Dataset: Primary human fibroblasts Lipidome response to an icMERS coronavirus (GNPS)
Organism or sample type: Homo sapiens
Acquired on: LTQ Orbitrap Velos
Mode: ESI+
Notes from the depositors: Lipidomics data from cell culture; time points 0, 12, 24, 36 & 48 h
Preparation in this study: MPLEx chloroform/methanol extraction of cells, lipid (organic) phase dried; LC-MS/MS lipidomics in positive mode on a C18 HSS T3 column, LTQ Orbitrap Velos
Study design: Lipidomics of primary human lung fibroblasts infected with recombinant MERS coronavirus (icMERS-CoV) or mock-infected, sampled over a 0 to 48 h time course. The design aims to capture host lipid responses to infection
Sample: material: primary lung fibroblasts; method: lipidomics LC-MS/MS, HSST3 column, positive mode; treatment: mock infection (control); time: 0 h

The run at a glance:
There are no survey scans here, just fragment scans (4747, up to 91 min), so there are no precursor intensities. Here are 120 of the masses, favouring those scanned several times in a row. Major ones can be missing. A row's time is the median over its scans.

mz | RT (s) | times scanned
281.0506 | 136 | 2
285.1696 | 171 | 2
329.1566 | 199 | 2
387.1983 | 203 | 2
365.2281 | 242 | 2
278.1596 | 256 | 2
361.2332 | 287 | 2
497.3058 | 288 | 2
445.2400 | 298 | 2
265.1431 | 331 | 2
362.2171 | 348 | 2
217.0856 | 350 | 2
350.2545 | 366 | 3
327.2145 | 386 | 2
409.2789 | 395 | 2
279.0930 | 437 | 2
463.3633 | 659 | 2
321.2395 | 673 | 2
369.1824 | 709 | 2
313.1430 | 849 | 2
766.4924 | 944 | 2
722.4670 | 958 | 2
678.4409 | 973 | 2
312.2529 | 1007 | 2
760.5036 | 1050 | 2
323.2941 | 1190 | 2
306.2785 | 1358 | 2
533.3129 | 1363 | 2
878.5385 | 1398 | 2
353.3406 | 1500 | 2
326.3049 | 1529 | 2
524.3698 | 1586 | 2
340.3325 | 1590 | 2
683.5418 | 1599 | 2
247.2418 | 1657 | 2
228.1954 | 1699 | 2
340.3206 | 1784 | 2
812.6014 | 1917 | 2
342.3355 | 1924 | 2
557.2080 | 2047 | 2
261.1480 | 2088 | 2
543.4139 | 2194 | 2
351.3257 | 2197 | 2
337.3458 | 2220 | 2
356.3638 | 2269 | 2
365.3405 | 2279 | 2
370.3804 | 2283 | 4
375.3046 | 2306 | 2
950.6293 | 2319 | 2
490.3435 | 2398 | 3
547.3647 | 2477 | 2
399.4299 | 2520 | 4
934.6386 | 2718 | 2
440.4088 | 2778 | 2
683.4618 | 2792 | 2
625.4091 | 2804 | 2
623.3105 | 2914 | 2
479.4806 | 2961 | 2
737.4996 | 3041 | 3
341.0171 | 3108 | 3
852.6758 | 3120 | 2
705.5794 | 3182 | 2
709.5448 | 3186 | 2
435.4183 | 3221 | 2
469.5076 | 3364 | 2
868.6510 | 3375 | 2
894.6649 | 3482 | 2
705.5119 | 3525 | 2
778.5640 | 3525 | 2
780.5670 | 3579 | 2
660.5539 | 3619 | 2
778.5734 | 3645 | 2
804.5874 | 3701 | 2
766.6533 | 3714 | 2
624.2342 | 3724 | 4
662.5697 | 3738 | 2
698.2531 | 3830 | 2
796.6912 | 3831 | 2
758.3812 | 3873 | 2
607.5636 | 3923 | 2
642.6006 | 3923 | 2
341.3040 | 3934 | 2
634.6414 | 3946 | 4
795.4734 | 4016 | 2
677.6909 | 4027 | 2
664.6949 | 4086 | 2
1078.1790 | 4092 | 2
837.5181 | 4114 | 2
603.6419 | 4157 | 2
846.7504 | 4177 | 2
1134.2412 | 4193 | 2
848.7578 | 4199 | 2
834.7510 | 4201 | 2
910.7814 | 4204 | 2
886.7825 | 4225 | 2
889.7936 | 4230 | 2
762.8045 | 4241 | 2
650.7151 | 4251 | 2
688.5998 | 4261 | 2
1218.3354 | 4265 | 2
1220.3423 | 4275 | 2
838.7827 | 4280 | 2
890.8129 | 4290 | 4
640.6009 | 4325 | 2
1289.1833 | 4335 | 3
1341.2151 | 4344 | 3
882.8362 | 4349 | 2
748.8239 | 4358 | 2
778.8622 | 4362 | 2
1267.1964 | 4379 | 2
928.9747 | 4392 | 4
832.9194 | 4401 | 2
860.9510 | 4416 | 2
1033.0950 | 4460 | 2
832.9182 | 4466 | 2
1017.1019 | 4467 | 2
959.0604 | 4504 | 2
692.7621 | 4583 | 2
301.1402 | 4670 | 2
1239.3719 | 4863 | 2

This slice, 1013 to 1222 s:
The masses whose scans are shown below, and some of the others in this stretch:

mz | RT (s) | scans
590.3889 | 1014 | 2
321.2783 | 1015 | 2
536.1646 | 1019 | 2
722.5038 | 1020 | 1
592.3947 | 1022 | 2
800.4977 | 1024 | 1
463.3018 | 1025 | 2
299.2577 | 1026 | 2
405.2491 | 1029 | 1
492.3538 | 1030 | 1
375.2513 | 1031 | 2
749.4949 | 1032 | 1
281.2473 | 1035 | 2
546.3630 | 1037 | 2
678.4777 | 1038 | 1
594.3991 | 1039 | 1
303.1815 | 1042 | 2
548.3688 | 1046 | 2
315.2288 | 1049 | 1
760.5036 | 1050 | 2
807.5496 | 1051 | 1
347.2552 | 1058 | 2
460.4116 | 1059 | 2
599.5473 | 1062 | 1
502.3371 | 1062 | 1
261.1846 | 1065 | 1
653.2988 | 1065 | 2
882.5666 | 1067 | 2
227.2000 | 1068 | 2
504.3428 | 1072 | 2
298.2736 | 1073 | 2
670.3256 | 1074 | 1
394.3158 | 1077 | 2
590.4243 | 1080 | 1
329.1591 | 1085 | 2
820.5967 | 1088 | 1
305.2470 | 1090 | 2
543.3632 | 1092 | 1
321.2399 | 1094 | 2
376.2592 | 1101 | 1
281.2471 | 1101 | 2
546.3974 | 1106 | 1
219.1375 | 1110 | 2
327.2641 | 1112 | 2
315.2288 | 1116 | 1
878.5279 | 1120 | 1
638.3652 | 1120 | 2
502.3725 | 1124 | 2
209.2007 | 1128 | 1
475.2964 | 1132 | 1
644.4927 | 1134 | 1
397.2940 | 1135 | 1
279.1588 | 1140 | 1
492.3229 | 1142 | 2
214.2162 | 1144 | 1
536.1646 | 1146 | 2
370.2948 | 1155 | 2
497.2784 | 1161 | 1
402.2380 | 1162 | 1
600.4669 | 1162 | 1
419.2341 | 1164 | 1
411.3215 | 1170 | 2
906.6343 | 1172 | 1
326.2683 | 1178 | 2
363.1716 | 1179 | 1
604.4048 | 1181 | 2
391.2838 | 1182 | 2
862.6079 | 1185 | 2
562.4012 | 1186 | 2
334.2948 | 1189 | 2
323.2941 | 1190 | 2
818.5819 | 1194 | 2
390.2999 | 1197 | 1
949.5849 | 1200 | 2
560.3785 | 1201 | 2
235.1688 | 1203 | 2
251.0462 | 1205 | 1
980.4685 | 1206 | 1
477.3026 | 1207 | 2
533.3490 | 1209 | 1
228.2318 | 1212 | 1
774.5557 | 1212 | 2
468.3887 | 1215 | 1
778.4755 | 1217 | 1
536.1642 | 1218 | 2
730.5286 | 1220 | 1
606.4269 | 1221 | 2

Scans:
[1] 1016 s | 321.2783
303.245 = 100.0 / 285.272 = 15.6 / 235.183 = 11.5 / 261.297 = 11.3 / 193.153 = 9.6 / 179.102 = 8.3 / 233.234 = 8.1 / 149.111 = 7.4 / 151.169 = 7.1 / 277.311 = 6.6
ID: Ion formula C21H37O2+; adduct and structure open. This scan alone may not settle the call. Much of the strong signal is not assigned to this ion.

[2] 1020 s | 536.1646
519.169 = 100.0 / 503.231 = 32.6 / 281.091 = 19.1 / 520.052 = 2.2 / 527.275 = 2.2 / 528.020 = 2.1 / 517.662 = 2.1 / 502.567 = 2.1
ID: Likely siloxane background ion. This scan alone may not settle the call. Confidence 0.93.

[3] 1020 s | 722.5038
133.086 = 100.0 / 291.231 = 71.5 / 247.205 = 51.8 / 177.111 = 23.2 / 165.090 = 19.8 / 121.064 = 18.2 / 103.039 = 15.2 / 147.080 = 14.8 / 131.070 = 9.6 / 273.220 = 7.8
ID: Tentatively CCCCCCCCCc1ccc(OCCOCCOCCOCCOCCOCCOCCOCCOCCOCCOCCO)cc1 or a related isomer (C37H68O12, [M+NH4]+). Confidence 0.53. Class: Phenol ethers.
Structure candidates for C37H68O12 [M+NH4]+, most likely first:
22% CCCCCCCCCc1ccc(OCCOCCOCCOCCOCCOCCOCCOCCOCCOCCOCCO)cc1
5% CCCCCCC(C)(C)c1ccc(OCCOCCOCCOCCOCCOCCOCCOCCOCCOCCOCCO)cc1
5% CCC(C)CCC(CC)c1ccc(OCCOCCOCCOCCOCCOCCOCCOCCOCCOCCOCCO)cc1
4% CCCCCC(C)(CC)c1ccc(OCCOCCOCCOCCOCCOCCOCCOCCOCCOCCOCCO)cc1
64% something else
Peak formulas, by exact mass:
103.039 = C4H7O3+
121.064 = C8H9O+
131.070 = C6H11O3+
133.086 = C6H13O3+
147.080 = C10H11O+
165.090 = C10H13O2+
177.111 = C8H17O4+
247.205 = C17H27O+
273.220 = C19H29O+
291.231 = C19H31O2+

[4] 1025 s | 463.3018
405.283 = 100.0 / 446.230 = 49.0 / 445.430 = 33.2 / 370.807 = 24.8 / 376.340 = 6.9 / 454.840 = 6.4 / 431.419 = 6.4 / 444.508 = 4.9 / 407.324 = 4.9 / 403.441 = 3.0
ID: Ion formula C25H44NaO6+; adduct and structure open. This ion alone may not settle the call. Much of the strong signal is not assigned to this ion.

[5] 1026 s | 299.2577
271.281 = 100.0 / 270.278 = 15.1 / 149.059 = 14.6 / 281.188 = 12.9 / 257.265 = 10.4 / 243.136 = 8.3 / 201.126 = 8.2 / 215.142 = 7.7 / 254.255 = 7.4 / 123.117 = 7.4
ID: Best ion formula, uncertain: C18H35O3+. This scan alone may not settle the call.

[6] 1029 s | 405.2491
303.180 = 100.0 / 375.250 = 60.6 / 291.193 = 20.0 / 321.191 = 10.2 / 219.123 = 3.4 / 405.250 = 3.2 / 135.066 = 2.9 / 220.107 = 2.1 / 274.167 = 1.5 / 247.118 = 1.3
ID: Tentative formulas, best first: C21H33N4O4+ 0.08.

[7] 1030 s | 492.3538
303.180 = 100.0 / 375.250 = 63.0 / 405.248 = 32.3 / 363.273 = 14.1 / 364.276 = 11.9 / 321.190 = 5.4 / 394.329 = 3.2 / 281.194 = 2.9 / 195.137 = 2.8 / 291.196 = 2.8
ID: Unassigned.

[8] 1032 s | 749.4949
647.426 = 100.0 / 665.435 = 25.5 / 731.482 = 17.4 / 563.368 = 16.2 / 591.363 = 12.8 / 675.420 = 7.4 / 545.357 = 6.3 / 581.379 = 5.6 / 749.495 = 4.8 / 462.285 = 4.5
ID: Precursor loses H2O to 731.482. Tentative formulas, best first: C46H69O8+ 0.74; C41H69N2O10+ 0.19. Top candidate: [M+H]+ of C46H68O8. If C46H69O8+: fragment formulas: 731.482 C46H67O7+, 675.420 C42H59O7+, 665.435 C41H61O7+, 647.426 C41H59O6+, 591.363 C37H51O6+, 581.379 C36H53O6+, 563.368 C36H51O5+, 545.357 C36H49O4+.

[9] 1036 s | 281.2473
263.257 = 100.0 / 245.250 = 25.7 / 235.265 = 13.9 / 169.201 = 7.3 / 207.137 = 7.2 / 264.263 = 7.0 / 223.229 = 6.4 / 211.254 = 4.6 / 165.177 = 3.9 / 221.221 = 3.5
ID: Best ion formula, uncertain: C18H33O2+. This scan alone may not settle the call. Much of the strong signal is not assigned to this ion.

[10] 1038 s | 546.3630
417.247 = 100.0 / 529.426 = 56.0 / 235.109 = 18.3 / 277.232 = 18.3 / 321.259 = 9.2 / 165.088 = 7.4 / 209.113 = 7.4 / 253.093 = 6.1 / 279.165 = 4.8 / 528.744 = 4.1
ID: Ion C28H52NO9+, likely [M+NH4]+ of C28H48O9; structure open. Confidence 0.92. Class: Benzene and substituted derivatives. This scan alone may not settle the call.
Structure candidates for C28H48O9 [M+NH4]+, most likely first:
19% CC(C)(C)CC(C)(C)c1ccc(OCCOCCOCCOCCOCCOCCOCC(=O)O)cc1 (in silico)
81% something else
Peak formulas, by exact mass:
417.247 = C21H37O8+

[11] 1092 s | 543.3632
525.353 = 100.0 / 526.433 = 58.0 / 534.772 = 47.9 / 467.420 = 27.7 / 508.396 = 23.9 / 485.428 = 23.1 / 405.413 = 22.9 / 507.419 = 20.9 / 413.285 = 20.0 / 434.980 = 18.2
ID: Best ion formula, uncertain: C31H52NaO6+. Much of the strong signal is not assigned to this ion.

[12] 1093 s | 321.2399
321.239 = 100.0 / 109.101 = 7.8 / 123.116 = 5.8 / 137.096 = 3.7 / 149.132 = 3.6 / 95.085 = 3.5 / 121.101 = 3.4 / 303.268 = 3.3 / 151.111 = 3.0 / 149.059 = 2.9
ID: Best ion formula, uncertain: C18H34NaO3+. This spectrum alone may not be enough to confirm it. Confidence 0.62.
Peak formulas, by exact mass:
95.085 = C7H11+
109.101 = C8H13+
121.101 = C9H13+
123.116 = C9H15+
137.096 = C9H13O+
149.132 = C11H17+
151.111 = C10H15O+
321.239 = precursor

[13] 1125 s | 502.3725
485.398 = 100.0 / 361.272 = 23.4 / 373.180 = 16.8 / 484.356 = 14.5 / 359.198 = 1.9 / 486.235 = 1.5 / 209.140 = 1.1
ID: Ion formula C27H52NO7+; adduct and structure open. This scan alone may not settle the call. Much of the strong signal is not assigned to this ion.

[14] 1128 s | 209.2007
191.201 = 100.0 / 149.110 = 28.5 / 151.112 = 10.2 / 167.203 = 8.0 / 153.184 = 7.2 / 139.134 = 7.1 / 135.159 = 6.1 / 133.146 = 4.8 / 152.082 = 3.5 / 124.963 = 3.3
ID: Best ion formula, uncertain: C13H25N2+. This scan alone may not settle the call. Much of the strong signal is not assigned to this ion.

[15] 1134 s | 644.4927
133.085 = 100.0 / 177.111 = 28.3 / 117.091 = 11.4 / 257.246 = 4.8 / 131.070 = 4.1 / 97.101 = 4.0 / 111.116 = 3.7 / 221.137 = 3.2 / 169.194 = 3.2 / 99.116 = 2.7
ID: Tentatively CCCCCCCCCCCCOCCOCCOCCOCCOCCOCCOCCOCCOCCOCCO or a related isomer (C32H66O11, [M+NH4]+). Confidence 0.53. Class: Organooxygen compounds.
Structure candidates for C32H66O11 [M+NH4]+, most likely first:
40% CCCCCCCCCCCCOCCOCCOCCOCCOCCOCCOCCOCCOCCOCCO
60% something else
Peak formulas, by exact mass:
97.101 = C7H13+
117.091 = C6H13O2+
131.070 = C6H11O3+
133.085 = C6H13O3+
177.111 = C8H17O4+
257.246 = C16H33O2+

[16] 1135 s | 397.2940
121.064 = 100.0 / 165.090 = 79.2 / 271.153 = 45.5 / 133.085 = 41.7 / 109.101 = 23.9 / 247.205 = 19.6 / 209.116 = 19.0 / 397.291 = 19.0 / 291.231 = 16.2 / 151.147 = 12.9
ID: Tentatively nonoxynol 4, CCCCCCCCCc1ccc(OCCOCCOCCOCCO)cc1 or a related isomer (C23H40O5, [M+H]+). Confidence 0.51.
Peak formulas, by exact mass:
109.101 = C8H13+
121.064 = C8H9O+
151.147 = C11H19+
165.090 = C10H13O2+
209.116 = C12H17O3+
247.205 = C17H27O+
271.153 = C14H23O5+
291.231 = C19H31O2+
397.291 = precursor

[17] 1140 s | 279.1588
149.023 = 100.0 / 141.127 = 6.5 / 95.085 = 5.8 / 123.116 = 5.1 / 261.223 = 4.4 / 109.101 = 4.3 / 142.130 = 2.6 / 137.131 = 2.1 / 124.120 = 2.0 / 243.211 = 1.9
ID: Ion C16H23O4+, likely [M+H]+ of C16H22O4; structure open. Confidence 0.96.
Peak formulas, by exact mass:
95.085 = C7H11+
109.101 = C8H13+
123.116 = C9H15+
141.127 = C9H17O+
149.023 = C8H5O3+

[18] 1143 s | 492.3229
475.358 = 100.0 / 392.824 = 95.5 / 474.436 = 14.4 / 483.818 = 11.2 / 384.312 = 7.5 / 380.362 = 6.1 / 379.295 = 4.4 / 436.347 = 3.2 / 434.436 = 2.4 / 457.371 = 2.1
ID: Best ion formula, uncertain: C28H47NO4P+. This ion alone may not settle the call. Much of the strong signal is not assigned to this ion.

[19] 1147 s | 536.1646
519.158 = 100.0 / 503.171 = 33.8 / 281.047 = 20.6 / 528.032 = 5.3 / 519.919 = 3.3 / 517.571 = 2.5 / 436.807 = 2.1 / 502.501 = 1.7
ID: Likely siloxane background ion. This scan alone may not settle the call. Confidence 0.93.

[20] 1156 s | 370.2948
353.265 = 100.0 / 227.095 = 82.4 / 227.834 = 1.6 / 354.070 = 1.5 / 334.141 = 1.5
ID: Best ion formula, uncertain: C21H40NO4+. Confidence 0.71.
Peak formulas, by exact mass:
353.265 = C21H37O4+

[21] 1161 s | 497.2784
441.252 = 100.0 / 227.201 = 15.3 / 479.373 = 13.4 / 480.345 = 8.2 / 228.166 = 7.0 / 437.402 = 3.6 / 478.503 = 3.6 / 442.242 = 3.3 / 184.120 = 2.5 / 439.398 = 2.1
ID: Ion C28H43NaO4P+, likely [M+Na]+ of C28H43O4P; structure open. This ion alone may not settle the call. Confidence 0.86.

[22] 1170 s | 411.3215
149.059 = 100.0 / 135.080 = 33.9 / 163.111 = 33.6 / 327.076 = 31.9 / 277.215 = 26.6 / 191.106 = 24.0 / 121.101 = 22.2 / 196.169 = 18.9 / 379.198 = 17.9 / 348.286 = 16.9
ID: Low-mass fragments fit 121.101 C9H13+. Tentative formulas, best first: C26H44NaO2+ 0.11.

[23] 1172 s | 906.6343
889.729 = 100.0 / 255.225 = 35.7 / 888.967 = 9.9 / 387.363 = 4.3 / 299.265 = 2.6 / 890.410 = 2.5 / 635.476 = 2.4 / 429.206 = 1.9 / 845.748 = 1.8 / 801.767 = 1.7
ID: Best ion formula, uncertain: C44H92NO17+. This scan alone may not settle the call. Much of the strong signal is not assigned to this ion.

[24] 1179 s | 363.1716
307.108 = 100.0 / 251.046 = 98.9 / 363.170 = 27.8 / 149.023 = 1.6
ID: Best ion formula, uncertain: C20H28O4P+. Confidence 0.54.
Structure candidates for C20H27O4P [M+H]+, most likely first:
23% bis(4-tert-butylphenyl) hydrogen phosphate, CC(C)(C)c1ccc(OP(=O)(O)Oc2ccc(C(C)(C)C)cc2)cc1
8% bis(2-tert-butylphenyl) hydrogen phosphate, CC(C)(C)c1ccccc1OP(=O)(O)Oc1ccccc1C(C)(C)C
69% something else
Peak formulas, by exact mass:
251.046 = C12H12O4P+
307.108 = C16H20O4P+
363.170 = precursor

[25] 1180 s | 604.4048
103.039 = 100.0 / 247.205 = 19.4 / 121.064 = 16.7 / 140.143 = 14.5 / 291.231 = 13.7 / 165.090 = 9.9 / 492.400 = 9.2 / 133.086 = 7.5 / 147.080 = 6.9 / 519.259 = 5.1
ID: Tentatively CCCCCCCCCc1ccc(OCCOCCOCCOCCOCCOCCOCCOCC(=O)O)cc1 or a related isomer (C31H54O10, [M+NH4]+). Confidence 0.52.
Structure candidates for C31H54O10 [M+NH4]+, most likely first:
37% CCCCCCCCCc1ccc(OCCOCCOCCOCCOCCOCCOCCOCC(=O)O)cc1
6% CCC(C)CCC(CC)c1ccc(OCCOCCOCCOCCOCCOCCOCCOCC(=O)O)cc1
57% something else
Peak formulas, by exact mass:
103.039 = C4H7O3+
121.064 = C8H9O+
133.086 = C6H13O3+
147.080 = C10H11O+
165.090 = C10H13O2+
247.205 = C17H27O+
291.231 = C19H31O2+

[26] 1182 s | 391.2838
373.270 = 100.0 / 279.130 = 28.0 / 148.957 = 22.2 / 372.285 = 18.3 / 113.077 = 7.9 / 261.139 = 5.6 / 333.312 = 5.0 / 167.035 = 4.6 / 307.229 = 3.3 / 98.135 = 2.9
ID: Ion C24H39O4+, likely [M+H]+ of C24H38O4; structure open.

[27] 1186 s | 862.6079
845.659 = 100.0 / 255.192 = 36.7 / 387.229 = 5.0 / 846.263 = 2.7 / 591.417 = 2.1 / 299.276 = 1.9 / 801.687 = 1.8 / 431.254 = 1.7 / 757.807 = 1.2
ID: Best ion formula, uncertain: C42H88NO16+. This scan alone may not settle the call. Much of the strong signal is not assigned to this ion.

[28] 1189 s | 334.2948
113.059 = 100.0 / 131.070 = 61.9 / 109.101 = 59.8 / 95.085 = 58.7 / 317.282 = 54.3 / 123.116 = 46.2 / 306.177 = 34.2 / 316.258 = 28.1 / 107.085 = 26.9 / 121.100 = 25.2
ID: Low-mass fragments fit 123.116 C9H15+, 121.100 C9H13+, 109.101 C8H13+, 107.085 C8H11+, 95.085 C7H11+. Tentative formulas, best first: C18H40NO4+ 0.43.

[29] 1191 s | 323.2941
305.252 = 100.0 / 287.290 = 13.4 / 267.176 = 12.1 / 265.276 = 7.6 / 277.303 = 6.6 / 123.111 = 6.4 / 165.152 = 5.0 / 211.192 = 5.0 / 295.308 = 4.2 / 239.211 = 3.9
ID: Best ion formula, uncertain: C21H39O2+. This scan alone may not settle the call. Much of the strong signal is not assigned to this ion.

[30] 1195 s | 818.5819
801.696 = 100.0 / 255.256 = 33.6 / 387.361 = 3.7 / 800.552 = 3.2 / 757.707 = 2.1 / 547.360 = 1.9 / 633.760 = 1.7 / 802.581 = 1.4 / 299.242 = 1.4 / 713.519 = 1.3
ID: Ion formula C40H84NO15+; adduct and structure open. This scan alone may not settle the call. Much of the strong signal is not assigned to this ion.

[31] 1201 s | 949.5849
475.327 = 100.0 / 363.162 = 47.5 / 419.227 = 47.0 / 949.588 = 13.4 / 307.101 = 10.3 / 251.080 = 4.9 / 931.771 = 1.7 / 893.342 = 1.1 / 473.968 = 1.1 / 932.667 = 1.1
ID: Best ion formula, uncertain: C56H87O8P2+. This scan alone may not settle the call. Confidence 0.74.
Structure candidates for C28H43O4P [2M+H]+, most likely first:
29% bis(2,4-ditert-butylphenyl) hydrogen phosphate, CC(C)(C)c1ccc(OP(=O)(O)Oc2ccc(C(C)(C)C)cc2C(C)(C)C)c(C(C)(C)C)c1
3% bis(2,6-ditert-butylphenyl) hydrogen phosphate, CC(C)(C)c1cccc(C(C)(C)C)c1OP(=O)(O)Oc1c(C(C)(C)C)cccc1C(C)(C)C
68% something else
Peak formulas, by exact mass:
251.080 = C6H21O6P2+
949.588 = precursor

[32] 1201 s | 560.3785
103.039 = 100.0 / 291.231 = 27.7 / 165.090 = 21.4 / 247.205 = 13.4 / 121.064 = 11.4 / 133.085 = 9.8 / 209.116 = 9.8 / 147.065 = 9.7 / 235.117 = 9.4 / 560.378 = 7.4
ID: Tentatively CCCCCCCCCc1ccc(OCCOCCOCCOCCOCCOCCOCC(=O)O)cc1 or a related isomer (C29H50O9, [M+NH4]+). Confidence 0.50.
Structure candidates for C29H50O9 [M+NH4]+, most likely first:
10% CCCCCCCCCc1ccc(OCCOCCOCCOCCOCCOCCOCC(=O)O)cc1
6% CCC(C)CCC(CC)c1ccc(OCCOCCOCCOCCOCCOCCOCC(=O)O)cc1
84% something else
Peak formulas, by exact mass:
103.039 = C4H7O3+
121.064 = C8H9O+
133.085 = C6H13O3+
147.065 = C6H11O4+
165.090 = C10H13O2+
209.116 = C12H17O3+
235.117 = C10H19O6+
247.205 = C17H27O+
291.231 = C19H31O2+
560.378 = precursor

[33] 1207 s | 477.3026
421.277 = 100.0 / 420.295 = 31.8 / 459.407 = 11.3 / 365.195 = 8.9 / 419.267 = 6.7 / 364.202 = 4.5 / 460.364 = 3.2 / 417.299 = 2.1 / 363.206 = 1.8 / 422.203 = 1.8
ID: Best ion formula, uncertain: C28H44O4P+. What was isolated is the M+2 isotope of that ion.

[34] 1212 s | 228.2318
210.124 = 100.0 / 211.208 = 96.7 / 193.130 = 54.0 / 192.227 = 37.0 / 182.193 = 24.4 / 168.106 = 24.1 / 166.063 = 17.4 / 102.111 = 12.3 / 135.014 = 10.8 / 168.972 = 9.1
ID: Best ion formula, uncertain: C14H30NO+.

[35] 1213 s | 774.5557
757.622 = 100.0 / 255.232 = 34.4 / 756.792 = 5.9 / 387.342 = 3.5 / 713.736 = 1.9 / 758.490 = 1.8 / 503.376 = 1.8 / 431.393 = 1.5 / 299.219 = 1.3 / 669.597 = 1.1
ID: Ion formula C38H80NO14+; adduct and structure open. This scan alone may not settle the call. Much of the strong signal is not assigned to this ion.

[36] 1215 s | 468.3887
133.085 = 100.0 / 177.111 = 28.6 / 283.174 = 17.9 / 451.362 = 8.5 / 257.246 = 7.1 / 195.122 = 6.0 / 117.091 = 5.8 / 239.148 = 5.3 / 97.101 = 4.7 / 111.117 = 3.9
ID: Tentatively Hexaethylene glycol monododecyl ether, CCCCCCCCCCCCOCCOCCOCCOCCOCCOCCO or a related isomer (C24H50O7, [M+NH4]+). Confidence 0.52.
Structure candidates for C24H50O7 [M+NH4]+, most likely first:
34% Hexaethylene glycol monododecyl ether, CCCCCCCCCCCCOCCOCCOCCOCCOCCOCCO
66% something else
Peak formulas, by exact mass:
97.101 = C7H13+
117.091 = C6H13O2+
195.122 = C8H19O5+
239.148 = C10H23O6+
257.246 = C16H33O2+
283.174 = C12H27O7+
451.362 = C24H51O7+

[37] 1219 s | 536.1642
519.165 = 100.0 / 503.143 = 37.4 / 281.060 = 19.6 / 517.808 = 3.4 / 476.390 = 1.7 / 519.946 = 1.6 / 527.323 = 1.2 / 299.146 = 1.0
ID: Likely siloxane background ion. This scan alone may not settle the call. Confidence 0.93.

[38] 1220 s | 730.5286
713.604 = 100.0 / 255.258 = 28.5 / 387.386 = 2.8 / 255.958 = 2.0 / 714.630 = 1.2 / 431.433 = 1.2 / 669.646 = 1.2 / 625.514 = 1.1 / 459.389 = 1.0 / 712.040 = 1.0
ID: Ion formula C36H76NO13+; adduct and structure open. This scan alone may not settle the call. Much of the strong signal is not assigned to this ion.

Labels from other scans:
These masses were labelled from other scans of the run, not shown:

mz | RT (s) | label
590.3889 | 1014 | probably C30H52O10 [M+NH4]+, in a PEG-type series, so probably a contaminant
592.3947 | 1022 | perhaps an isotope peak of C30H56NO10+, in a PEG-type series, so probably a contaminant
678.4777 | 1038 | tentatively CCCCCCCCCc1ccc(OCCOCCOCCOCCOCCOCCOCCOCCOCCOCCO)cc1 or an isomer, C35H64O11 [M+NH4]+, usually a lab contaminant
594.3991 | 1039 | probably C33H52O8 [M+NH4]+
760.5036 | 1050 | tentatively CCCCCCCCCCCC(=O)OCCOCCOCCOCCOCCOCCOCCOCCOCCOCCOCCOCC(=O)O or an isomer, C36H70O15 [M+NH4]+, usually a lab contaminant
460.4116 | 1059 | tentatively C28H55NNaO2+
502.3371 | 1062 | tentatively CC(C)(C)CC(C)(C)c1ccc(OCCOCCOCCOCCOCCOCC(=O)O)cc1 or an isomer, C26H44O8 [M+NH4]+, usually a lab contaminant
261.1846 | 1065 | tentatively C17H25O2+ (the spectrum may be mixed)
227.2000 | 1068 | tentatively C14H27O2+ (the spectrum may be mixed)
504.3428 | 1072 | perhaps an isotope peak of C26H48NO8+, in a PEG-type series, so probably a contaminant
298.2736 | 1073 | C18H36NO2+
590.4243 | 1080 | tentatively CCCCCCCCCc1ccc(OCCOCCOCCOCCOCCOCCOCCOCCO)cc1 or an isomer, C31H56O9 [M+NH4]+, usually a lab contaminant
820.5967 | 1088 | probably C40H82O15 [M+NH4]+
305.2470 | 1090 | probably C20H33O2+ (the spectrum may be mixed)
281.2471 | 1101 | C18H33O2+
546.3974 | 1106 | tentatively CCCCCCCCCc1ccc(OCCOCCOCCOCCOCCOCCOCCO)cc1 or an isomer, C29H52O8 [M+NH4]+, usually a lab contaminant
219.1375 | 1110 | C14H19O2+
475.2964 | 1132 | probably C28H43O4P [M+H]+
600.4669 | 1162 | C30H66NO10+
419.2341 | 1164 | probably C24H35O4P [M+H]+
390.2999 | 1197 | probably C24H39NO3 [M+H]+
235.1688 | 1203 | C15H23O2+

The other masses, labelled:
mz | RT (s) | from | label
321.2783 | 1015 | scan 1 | probably C21H37O2+ (the spectrum may be mixed)
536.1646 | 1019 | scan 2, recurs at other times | probably a siloxane background ion (perhaps background, or a peak's tail)
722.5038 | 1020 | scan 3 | tentatively CCCCCCCCCc1ccc(OCCOCCOCCOCCOCCOCCOCCOCCOCCOCCOCCO)cc1 or an isomer, C37H68O12 [M+NH4]+, usually a lab contaminant
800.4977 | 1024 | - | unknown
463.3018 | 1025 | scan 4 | probably C25H44NaO6+ (the spectrum may be mixed)
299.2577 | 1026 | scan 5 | tentatively C18H35O3+
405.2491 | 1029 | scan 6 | unknown
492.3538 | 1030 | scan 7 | unknown
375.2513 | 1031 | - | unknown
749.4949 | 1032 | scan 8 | unknown
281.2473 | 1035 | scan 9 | tentatively C18H33O2+ (the spectrum may be mixed)
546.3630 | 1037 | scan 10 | probably C28H48O9 [M+NH4]+, in a PEG-type series, so probably a contaminant
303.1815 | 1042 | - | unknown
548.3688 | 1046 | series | likely an ethoxylated polymer, in a series with steps of C2H4O
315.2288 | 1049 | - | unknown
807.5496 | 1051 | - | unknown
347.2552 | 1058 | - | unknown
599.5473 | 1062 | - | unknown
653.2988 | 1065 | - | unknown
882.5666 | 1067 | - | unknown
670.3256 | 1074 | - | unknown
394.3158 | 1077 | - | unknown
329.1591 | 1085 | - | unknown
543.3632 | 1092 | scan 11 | tentatively C31H52NaO6+ (the spectrum may be mixed)
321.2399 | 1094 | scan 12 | tentatively C18H34NaO3+
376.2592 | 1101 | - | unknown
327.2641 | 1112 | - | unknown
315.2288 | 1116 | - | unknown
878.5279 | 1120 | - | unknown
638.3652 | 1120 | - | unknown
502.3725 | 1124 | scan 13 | probably C27H52NO7+ (the spectrum may be mixed)
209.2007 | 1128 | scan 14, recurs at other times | tentatively C13H25N2+ (the spectrum may be mixed) (perhaps background, or a peak's tail)
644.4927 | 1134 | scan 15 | tentatively CCCCCCCCCCCCOCCOCCOCCOCCOCCOCCOCCOCCOCCOCCO or an isomer, C32H66O11 [M+NH4]+, usually a lab contaminant
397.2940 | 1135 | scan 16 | tentatively nonoxynol 4 or an isomer, C23H40O5 [M+H]+, usually a lab contaminant
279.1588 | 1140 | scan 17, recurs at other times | probably C16H22O4 [M+H]+ (perhaps background, or a peak's tail)
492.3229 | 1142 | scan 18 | tentatively C28H47NO4P+ (the spectrum may be mixed)
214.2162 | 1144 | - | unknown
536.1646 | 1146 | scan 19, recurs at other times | probably a siloxane background ion (perhaps background, or a peak's tail)
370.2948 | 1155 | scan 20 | tentatively C21H40NO4+
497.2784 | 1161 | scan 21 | probably C28H43O4P [M+Na]+
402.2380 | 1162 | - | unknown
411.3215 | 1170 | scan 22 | unknown
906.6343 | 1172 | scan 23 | tentatively C44H92NO17+ (the spectrum may be mixed)
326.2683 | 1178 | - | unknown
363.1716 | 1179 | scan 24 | tentatively C20H28O4P+
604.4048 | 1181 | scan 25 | tentatively CCCCCCCCCc1ccc(OCCOCCOCCOCCOCCOCCOCCOCC(=O)O)cc1 or an isomer, C31H54O10 [M+NH4]+, usually a lab contaminant
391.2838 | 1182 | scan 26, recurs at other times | probably C24H38O4 [M+H]+ (perhaps background, or a peak's tail)
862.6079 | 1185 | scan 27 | tentatively C42H88NO16+ (the spectrum may be mixed)
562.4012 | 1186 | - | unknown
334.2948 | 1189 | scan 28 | unknown
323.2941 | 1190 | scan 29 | tentatively C21H39O2+ (the spectrum may be mixed)
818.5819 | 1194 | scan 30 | probably C40H84NO15+ (the spectrum may be mixed)
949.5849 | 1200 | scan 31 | tentatively C56H87O8P2+
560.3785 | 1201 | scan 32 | tentatively CCCCCCCCCc1ccc(OCCOCCOCCOCCOCCOCCOCC(=O)O)cc1 or an isomer, C29H50O9 [M+NH4]+, usually a lab contaminant
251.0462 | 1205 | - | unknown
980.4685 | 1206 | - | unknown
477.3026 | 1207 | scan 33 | perhaps an isotope peak of C28H44O4P+
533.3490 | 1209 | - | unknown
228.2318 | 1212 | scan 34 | tentatively C14H30NO+
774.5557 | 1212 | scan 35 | probably C38H80NO14+ (the spectrum may be mixed)
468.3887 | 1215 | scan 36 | tentatively Hexaethylene glycol monododecyl ether or an isomer, C24H50O7 [M+NH4]+, usually a lab contaminant
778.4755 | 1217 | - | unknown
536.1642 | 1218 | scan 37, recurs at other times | probably a siloxane background ion (perhaps background, or a peak's tail)
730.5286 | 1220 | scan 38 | probably C36H76NO13+ (the spectrum may be mixed)
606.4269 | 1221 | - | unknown